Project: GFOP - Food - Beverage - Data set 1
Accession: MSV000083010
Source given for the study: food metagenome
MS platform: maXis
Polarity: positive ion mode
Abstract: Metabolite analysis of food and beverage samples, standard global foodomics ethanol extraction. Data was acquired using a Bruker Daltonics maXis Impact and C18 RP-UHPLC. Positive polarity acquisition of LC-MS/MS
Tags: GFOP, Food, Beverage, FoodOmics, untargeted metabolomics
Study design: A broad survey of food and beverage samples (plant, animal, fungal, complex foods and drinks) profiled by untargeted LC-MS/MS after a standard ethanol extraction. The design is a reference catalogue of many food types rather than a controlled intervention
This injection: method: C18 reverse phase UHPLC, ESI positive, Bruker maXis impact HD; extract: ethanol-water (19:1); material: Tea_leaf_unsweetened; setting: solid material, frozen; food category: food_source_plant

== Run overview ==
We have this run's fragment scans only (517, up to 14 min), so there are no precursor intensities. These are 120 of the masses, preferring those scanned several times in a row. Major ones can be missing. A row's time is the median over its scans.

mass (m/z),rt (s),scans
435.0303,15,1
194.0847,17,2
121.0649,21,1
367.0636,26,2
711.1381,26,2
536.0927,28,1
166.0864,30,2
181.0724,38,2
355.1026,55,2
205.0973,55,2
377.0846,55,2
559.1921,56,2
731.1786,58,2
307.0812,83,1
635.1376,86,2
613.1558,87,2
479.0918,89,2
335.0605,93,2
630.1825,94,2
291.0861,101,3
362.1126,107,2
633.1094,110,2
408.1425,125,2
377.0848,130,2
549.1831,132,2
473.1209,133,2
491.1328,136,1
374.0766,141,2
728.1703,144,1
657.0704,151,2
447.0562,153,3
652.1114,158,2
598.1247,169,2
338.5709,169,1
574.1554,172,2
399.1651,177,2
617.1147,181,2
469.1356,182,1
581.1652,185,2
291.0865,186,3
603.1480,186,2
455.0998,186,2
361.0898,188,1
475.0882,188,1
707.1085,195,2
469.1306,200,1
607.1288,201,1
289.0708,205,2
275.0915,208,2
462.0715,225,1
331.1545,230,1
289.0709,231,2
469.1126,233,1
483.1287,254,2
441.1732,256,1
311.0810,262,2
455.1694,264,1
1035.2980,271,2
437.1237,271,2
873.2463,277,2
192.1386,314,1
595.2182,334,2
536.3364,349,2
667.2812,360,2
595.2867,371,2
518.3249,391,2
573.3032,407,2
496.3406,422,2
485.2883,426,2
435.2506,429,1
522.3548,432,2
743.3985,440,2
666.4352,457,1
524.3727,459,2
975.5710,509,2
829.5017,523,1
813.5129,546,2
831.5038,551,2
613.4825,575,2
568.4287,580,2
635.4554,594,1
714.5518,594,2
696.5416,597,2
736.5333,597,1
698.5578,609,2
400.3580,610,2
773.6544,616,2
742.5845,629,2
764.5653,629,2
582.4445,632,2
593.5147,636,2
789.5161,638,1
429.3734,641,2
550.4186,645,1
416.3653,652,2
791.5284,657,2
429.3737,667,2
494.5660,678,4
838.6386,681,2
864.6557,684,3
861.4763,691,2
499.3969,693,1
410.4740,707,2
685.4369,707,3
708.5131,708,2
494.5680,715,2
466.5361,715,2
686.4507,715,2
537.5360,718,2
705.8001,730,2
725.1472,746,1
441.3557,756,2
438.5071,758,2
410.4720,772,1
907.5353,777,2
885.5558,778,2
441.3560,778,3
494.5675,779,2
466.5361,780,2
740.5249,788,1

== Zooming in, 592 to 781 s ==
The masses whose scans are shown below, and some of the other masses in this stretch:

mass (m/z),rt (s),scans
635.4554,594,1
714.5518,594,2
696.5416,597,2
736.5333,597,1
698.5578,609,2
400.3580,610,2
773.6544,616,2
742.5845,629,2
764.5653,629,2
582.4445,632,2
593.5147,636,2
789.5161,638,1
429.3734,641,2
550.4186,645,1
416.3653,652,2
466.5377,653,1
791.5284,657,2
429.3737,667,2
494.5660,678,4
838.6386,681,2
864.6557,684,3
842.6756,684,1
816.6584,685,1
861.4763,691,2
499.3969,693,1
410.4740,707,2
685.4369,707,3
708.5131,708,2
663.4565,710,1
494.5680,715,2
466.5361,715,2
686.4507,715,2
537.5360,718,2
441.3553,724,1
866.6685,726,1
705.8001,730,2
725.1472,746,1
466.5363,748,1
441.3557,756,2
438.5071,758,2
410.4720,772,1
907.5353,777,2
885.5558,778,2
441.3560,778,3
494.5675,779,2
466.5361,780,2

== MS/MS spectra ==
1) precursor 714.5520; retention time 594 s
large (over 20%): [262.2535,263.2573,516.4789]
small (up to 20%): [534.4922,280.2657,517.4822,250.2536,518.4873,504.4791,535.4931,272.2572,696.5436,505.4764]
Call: Tentatively the lipid HexCer 34:2;O3 (C40H75NO9, [M+H]+).
Fragment ions: m/z 696.5436 C40H74NO8+ (H2O lost); m/z 517.4822 C31H65O5+; m/z 516.4789 C34H62NO2+; m/z 505.4764 C37H61+; m/z 504.4791 C33H62NO2+; m/z 262.2535 C18H32N+; m/z 250.2536 C17H32N+

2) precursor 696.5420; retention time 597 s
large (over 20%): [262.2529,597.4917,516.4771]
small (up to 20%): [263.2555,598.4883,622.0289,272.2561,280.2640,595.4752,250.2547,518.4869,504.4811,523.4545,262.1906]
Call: Comes out with scan 1, and together they fit one molecule, C40H75NO9, as [M+H]+ there and [M+H-H2O]+ here. That would make the ion C40H74NO8+.
Fragment ions: m/z 595.4752 C39H63O4+; m/z 516.4771 C34H62NO2+; m/z 280.2640 C18H34NO+; m/z 262.2529 C18H32N+

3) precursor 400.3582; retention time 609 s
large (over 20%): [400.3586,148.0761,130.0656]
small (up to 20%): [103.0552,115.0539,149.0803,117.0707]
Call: Ranked ion formulas (unconfirmed): C27H46NO+, score 0.95. The first would be C27H45NO as [M+H]+. Assuming C27H46NO+: fragment formulas: 148.0761 C9H10NO+, 130.0656 C9H8N+, 117.0707 C9H9+, 115.0539 C9H7+, 103.0552 C8H7+. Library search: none.

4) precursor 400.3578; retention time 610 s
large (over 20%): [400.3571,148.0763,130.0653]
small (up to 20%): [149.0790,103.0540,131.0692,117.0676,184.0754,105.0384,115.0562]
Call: Ranked ion formulas (unconfirmed): C27H46NO+, score 0.87. The first would be C27H45NO as [M+H]+. Assuming C27H46NO+: assigned ions: 148.0763 C9H10NO+, 130.0653 C9H8N+, 103.0540 C8H7+. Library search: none.

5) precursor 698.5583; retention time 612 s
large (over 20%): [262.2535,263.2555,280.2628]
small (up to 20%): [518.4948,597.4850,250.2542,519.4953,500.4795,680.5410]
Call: C40H76NO8+; most likely C40H75NO8 as [M+H]+. No structure assigned. Likely class: Sphingolipids.
Fragment ions: m/z 518.4948 C34H64NO2+; m/z 280.2628 C18H34NO+; m/z 262.2535 C18H32N+; m/z 250.2542 C17H32N+

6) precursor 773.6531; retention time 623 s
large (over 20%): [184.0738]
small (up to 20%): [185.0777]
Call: sphingomyelin; SM 39:1;O2; C44H89N2O6P; [M+H]+. Sum composition; the individual chains are not resolved.
Fragment ions: m/z 184.0738 C5H15NO4P+

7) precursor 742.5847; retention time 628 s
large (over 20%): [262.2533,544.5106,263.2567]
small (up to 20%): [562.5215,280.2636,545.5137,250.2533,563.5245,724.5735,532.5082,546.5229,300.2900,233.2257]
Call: C42H80NO9+; most likely C42H79NO9 as [M+H]+. No structure assigned. Likely class: Sphingolipids.
Fragment ions: m/z 724.5735 C42H78NO8+ (H2O lost); m/z 562.5215 C36H68NO3+; m/z 544.5106 C36H66NO2+; m/z 532.5082 C35H66NO2+; m/z 300.2900 C18H38NO2+; m/z 280.2636 C18H34NO+; m/z 262.2533 C18H32N+; m/z 250.2533 C17H32N+

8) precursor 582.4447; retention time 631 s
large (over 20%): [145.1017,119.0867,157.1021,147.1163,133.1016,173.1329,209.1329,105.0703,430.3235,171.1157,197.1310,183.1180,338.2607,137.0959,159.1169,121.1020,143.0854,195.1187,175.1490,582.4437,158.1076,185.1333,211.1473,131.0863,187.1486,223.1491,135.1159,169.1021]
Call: Small ions: 173.1329 C13H17+, 169.1021 C13H13+, 159.1169 C12H15+, 157.1021 C12H13+, 145.1017 C11H13+, 143.0854 C11H11+, 133.1016 C10H13+, 131.0863 C10H11+, 121.1020 C9H13+, 105.0703 C8H9+. No formula scored well. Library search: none.

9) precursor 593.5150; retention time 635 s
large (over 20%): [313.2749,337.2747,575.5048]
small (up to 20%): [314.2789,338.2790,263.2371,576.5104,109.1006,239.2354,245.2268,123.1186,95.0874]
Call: Tentative composition C37H69O5+.
Fragment ions: m/z 576.5104 C37H68O4+•; m/z 575.5048 C37H67O4+ (H2O lost); m/z 337.2747 C21H37O3+; m/z 313.2749 C19H37O3+; m/z 263.2371 C18H31O+; m/z 245.2268 C18H29+; m/z 109.1006 C8H13+

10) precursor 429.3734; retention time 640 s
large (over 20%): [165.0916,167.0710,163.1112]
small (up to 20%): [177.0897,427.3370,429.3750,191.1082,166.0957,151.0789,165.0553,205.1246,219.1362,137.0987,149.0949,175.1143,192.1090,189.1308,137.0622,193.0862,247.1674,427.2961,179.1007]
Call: Ion formula C29H49O2+; adduct and structure open. A better scan would help confirm this.
Fragment ions: m/z 429.3750 C29H49O2+ (precursor); m/z 165.0916 C10H13O2+; m/z 163.1112 C11H15O+

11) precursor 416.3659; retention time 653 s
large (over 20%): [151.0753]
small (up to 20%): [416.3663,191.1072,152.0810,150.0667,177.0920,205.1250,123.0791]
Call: Ranked ion formulas (unconfirmed): C24H51NO2P+, score 0.09. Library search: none.

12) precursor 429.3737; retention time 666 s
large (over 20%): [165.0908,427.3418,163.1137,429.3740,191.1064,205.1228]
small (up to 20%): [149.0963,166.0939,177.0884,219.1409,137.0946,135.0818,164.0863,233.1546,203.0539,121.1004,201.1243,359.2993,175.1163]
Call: Ion formula C29H49O2+; adduct and structure open. Likely class: Prenol lipids. A better scan would help confirm this.
Fragment ions: m/z 429.3740 C29H49O2+ (precursor); m/z 233.1546 C15H21O2+; m/z 205.1228 C13H17O2+; m/z 191.1064 C12H15O2+; m/z 165.0908 C10H13O2+; m/z 149.0963 C10H13O+

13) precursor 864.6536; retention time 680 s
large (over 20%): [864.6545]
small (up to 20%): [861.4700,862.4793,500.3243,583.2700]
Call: Ion formula C48H91NNaO10+; adduct and structure open. Another ion of the same compound would help confirm this.

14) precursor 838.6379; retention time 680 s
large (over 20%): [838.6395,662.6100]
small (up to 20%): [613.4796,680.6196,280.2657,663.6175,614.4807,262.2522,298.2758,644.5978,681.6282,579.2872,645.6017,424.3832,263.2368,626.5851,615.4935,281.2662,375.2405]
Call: Tentatively the lipid HexCer 40:1;O4 (C46H89NO10, [M+Na]+). Another ion of the same compound would help confirm this.
Fragment ions: m/z 838.6395 C46H89NNaO10+ (precursor); m/z 662.6100 C42H80NO4+; m/z 645.6017 C39H81O6+; m/z 626.5851 C40H77NNaO2+; m/z 298.2758 C18H36NO2+; m/z 263.2368 C18H31O+

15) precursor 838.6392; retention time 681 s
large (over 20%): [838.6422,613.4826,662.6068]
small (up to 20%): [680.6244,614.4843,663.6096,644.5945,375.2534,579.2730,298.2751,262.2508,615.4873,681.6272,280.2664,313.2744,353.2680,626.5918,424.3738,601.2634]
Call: Ion formula C46H89NNaO10+; adduct and structure open. Another ion of the same compound would help confirm this.

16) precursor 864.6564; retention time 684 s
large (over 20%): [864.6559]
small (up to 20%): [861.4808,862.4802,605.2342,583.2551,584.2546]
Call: Ion formula C48H91NNaO10+; adduct and structure open. Another ion of the same compound would help confirm this.

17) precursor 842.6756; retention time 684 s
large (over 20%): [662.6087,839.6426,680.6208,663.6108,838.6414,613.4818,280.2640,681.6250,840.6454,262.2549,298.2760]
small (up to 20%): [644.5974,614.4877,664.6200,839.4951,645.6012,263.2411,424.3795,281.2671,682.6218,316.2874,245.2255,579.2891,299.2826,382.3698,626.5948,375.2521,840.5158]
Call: Tentatively the lipid HexCer 42:2;O4 (C48H91NO10, [M+H]+).
Fragment ions: m/z 680.6208 C42H82NO5+; m/z 662.6087 C42H80NO4+; m/z 645.6012 C39H81O6+; m/z 644.5974 C42H78NO3+; m/z 424.3795 C26H50NO3+; m/z 382.3698 C24H48NO2+; m/z 375.2521 C23H35O4+; m/z 280.2640 C18H34NO+

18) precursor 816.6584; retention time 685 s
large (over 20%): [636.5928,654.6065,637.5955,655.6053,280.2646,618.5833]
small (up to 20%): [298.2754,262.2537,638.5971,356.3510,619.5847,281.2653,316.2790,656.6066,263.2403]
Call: Comes out with scan 14, and together they fit one molecule, C46H89NO10, as [M+Na]+ there and [M+H]+ here. Tentatively the lipid HexCer 40:1;O4 (C46H89NO10, [M+H]+).
Fragment ions: m/z 655.6053 C44H79O3+; m/z 654.6065 C40H80NO5+; m/z 636.5928 C40H78NO4+; m/z 618.5833 C40H76NO3+; m/z 298.2754 C18H36NO2+; m/z 280.2646 C18H34NO+; m/z 262.2537 C18H32N+

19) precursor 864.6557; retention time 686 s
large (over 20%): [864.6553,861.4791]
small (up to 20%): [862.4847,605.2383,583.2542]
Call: Appears at about the same time as scan 17, and the two masses fit one molecule, C48H91NO10, as [M+H]+ there and [M+Na]+ here. That would make the ion C48H91NNaO10+.

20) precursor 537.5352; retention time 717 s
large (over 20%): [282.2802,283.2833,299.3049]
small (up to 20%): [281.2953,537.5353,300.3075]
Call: [M+H]+ of C34H68N2O2; a weak lead is N-[2-(hexadecanoylamino)ethyl]hexadecanamide, CCCCCCCCCCCCCCCC(=O)NCCNC(=O)CCCCCCCCCCCCCCC or something close to it. Likely class: Fatty Acyls.
Fragment ions: m/z 537.5353 C34H69N2O2+ (precursor); m/z 282.2802 C18H36NO+; m/z 281.2953 C18H37N2+

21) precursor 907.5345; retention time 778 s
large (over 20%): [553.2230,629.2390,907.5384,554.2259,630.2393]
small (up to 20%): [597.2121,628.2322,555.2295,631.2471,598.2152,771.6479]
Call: C55H72N4NaO6+; most likely C55H72N4O6 as [M+Na]+. No structure assigned. Likely class: Tetrapyrroles and derivatives.
Fragment ions: m/z 907.5384 C55H72N4NaO6+ (precursor); m/z 597.2121 C34H30N4NaO5+
Candidates for C55H72N4O6 [M+Na]+, with the chance of each: Pheophytin-b, C=Cc1c(C)c2cc3nc(c4c5[nH]c(cc6nc(cc1[nH]2)C(C=O)=C6CC)c(C)c5C(=O)C4C(=O)OC)C(CCC(=O)OCC=C(C)CCCC(C)CCCC(C)CCCC(C)C)C3C (0.23); C=CC1=C(C)C2=NC1=CC1=NC(=CC3=NC4=C(C5=NC(=C2)C(C)C5CC(O)C(=O)OCC=C(C)CCCC(C)CCCC(C)CCCC(C)C)C(C(=O)OC)C(=O)C4=C3C)C(CC)=C1C (0.04); not listed (0.73)

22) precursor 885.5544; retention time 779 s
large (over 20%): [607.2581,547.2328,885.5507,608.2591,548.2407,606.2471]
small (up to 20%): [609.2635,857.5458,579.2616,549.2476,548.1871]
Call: Elutes with scan 21, and the two masses fit one molecule, C55H72N4O6, as [M+Na]+ there and [M+H]+ here. So this ion is probably C55H73N4O6+.
Fragment ions: m/z 885.5507 C55H73N4O6+ (precursor); m/z 607.2581 C35H35N4O6+; m/z 606.2471 C35H34N4O6+•; m/z 579.2616 C34H35N4O5+; m/z 548.2407 C33H32N4O4+•; m/z 547.2328 C33H31N4O4+

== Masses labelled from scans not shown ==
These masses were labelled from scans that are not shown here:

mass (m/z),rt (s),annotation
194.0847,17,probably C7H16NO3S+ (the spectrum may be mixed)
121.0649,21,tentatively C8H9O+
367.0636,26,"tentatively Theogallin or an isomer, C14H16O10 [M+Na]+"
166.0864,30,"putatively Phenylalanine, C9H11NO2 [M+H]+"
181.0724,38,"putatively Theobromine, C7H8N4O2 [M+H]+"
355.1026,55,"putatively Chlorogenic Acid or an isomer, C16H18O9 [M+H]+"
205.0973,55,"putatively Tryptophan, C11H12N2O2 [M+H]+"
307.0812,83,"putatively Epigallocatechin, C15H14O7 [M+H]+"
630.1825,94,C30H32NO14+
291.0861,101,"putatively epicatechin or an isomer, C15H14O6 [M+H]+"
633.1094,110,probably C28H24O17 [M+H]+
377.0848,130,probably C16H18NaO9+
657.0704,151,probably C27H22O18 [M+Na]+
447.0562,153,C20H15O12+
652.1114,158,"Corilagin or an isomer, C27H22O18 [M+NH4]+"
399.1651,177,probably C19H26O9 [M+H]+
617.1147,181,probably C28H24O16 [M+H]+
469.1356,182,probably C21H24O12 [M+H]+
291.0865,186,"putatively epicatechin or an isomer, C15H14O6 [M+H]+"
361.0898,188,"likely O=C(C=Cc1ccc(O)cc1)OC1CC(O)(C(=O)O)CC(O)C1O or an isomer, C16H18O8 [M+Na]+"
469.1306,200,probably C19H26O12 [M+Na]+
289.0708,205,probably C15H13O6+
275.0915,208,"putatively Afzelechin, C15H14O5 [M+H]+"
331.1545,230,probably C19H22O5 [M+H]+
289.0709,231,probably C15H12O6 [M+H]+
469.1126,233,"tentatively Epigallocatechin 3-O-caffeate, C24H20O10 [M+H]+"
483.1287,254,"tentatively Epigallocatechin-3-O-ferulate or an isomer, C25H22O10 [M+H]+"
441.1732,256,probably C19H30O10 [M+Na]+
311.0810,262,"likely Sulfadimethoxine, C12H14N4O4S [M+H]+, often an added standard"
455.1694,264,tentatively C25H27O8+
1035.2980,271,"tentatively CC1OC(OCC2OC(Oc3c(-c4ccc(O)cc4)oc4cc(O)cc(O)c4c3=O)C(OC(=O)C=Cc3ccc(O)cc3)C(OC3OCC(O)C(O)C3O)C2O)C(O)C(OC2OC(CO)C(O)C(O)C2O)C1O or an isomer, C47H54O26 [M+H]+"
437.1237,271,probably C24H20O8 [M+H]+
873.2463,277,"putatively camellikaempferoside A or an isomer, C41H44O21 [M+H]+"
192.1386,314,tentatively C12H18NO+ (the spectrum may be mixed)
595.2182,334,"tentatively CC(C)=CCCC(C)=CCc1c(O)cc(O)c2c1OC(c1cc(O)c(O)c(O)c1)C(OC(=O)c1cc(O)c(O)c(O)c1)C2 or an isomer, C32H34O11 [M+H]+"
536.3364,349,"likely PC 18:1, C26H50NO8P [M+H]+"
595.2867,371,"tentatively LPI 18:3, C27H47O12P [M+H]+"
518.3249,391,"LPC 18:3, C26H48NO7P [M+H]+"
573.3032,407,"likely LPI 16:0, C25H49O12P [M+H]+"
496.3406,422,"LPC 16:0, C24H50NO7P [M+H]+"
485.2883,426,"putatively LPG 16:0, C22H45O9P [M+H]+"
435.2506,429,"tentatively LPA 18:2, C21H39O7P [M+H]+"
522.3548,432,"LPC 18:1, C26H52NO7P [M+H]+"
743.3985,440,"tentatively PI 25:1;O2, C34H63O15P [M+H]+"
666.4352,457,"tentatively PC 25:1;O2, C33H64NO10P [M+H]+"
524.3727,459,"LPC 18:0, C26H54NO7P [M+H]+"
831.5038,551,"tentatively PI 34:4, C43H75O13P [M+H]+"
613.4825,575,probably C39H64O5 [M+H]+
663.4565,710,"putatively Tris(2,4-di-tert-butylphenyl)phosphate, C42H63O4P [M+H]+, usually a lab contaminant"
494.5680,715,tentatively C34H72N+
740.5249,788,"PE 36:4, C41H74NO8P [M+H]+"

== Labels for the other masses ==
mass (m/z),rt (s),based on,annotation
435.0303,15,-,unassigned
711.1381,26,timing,probably [2M+Na]+ of the molecule that gives 367.0636 (tentatively Theogallin or an isomer)
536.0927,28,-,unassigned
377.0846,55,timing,probably [M+Na]+ of the molecule that gives 355.1026 (putatively Chlorogenic Acid or an isomer)
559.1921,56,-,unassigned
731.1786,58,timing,probably [2M+Na]+ of the molecule that gives 355.1026 (putatively Chlorogenic Acid or an isomer)
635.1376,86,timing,probably [2M+Na]+ of the molecule that gives 307.0812 (putatively Epigallocatechin)
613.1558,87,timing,probably [2M+H]+ of the molecule that gives 307.0812 (putatively Epigallocatechin)
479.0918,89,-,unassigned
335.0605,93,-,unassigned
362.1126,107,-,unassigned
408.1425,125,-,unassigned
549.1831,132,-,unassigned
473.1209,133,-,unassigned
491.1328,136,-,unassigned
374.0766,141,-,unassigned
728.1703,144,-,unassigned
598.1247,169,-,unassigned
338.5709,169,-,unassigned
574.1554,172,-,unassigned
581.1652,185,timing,probably [2M+H]+ of the molecule that gives 291.0865 (putatively epicatechin or an isomer)
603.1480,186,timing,probably [2M+Na]+ of the molecule that gives 291.0865 (putatively epicatechin or an isomer)
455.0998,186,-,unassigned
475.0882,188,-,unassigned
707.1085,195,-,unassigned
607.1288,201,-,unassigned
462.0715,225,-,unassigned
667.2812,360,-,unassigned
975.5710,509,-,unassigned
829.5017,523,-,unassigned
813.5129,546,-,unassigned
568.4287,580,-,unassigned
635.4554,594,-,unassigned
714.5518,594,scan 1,"tentatively HexCer 34:2;O3, C40H75NO9 [M+H]+"
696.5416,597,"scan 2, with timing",probably [M+H-H2O]+ of the molecule that gives 714.5518 (tentatively HexCer 34:2;O3)
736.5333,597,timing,probably [M+Na]+ of the molecule that gives 714.5518 (tentatively HexCer 34:2;O3)
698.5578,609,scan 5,probably C40H75NO8 [M+H]+
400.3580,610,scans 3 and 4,unassigned
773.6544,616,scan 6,"SM 39:1;O2, C44H89N2O6P [M+H]+"
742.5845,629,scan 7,probably C42H79NO9 [M+H]+
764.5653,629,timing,probably [M+Na]+ of the molecule that gives 742.5845 (C42H79NO9)
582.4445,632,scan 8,unassigned
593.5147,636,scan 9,tentatively C37H69O5+
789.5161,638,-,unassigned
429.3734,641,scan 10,probably C29H49O2+
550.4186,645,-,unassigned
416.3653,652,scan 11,unassigned
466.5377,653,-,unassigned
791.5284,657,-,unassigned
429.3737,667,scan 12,probably C29H49O2+
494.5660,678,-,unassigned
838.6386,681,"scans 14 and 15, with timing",probably [M+Na]+ of the molecule that gives 816.6584 (tentatively HexCer 40:1;O4)
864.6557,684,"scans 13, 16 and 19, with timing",probably [M+Na]+ of the molecule that gives 842.6756 (tentatively HexCer 42:2;O4)
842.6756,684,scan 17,"tentatively HexCer 42:2;O4, C48H91NO10 [M+H]+"
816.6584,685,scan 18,"tentatively HexCer 40:1;O4, C46H89NO10 [M+H]+"
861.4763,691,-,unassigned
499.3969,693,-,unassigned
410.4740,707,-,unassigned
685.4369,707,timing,"probably [M+Na]+ of the molecule that gives 663.4565 (putatively Tris(2,4-di-tert-butylphenyl)phosphate), usually a lab contaminant"
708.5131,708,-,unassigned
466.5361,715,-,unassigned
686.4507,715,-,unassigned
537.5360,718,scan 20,"tentatively N-[2-(hexadecanoylamino)ethyl]hexadecanamide or an isomer, C34H68N2O2 [M+H]+, usually a lab contaminant"
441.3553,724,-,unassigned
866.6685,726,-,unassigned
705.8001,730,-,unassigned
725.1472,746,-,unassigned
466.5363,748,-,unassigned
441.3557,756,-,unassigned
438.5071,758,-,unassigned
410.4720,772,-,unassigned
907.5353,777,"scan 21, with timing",probably [M+Na]+ of the molecule that gives 885.5558 (C55H72N4O6)
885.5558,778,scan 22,probably C55H72N4O6 [M+H]+
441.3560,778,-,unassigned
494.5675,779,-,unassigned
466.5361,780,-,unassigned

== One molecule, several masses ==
- At 26 s, 2 masses probably come from one molecule, tentatively Theogallin or an isomer (C14H16O10): 367.0636 [M+Na]+ and 711.1381 [2M+Na]+.
- At 55 s, 3 masses probably come from one molecule, putatively Chlorogenic Acid or an isomer (C16H18O9): 355.1026 [M+H]+, 377.0846 [M+Na]+ and 731.1786 [2M+Na]+.
- At 83 s, 3 masses probably come from one molecule, putatively Epigallocatechin (C15H14O7): 307.0812 [M+H]+, 613.1558 [2M+H]+ and 635.1376 [2M+Na]+.
- At 186 s, 3 masses probably come from one molecule, putatively epicatechin or an isomer (C15H14O6): 291.0865 [M+H]+, 581.1652 [2M+H]+ and 603.1480 [2M+Na]+.
- At 594 s, 3 masses probably come from one molecule, tentatively HexCer 34:2;O3 (C40H75NO9): 714.5518 [M+H]+, 736.5333 [M+Na]+ and 696.5416 [M+H-H2O]+.
- At 629 s, 2 masses probably come from one molecule, C42H79NO9: 742.5845 [M+H]+ and 764.5653 [M+Na]+.
- At 684 s, 2 masses probably come from one molecule, tentatively HexCer 42:2;O4 (C48H91NO10): 842.6756 [M+H]+ and 864.6557 [M+Na]+.
- At 685 s, 2 masses probably come from one molecule, tentatively HexCer 40:1;O4 (C46H89NO10): 816.6584 [M+H]+ and 838.6386 [M+Na]+.
- At 710 s, 2 masses probably come from one molecule, putatively Tris(2,4-di-tert-butylphenyl)phosphate (C42H63O4P), usually a lab contaminant: 663.4565 [M+H]+ and 685.4369 [M+Na]+.
- At 778 s, 2 masses probably come from one molecule, C55H72N4O6: 885.5558 [M+H]+ and 907.5353 [M+Na]+.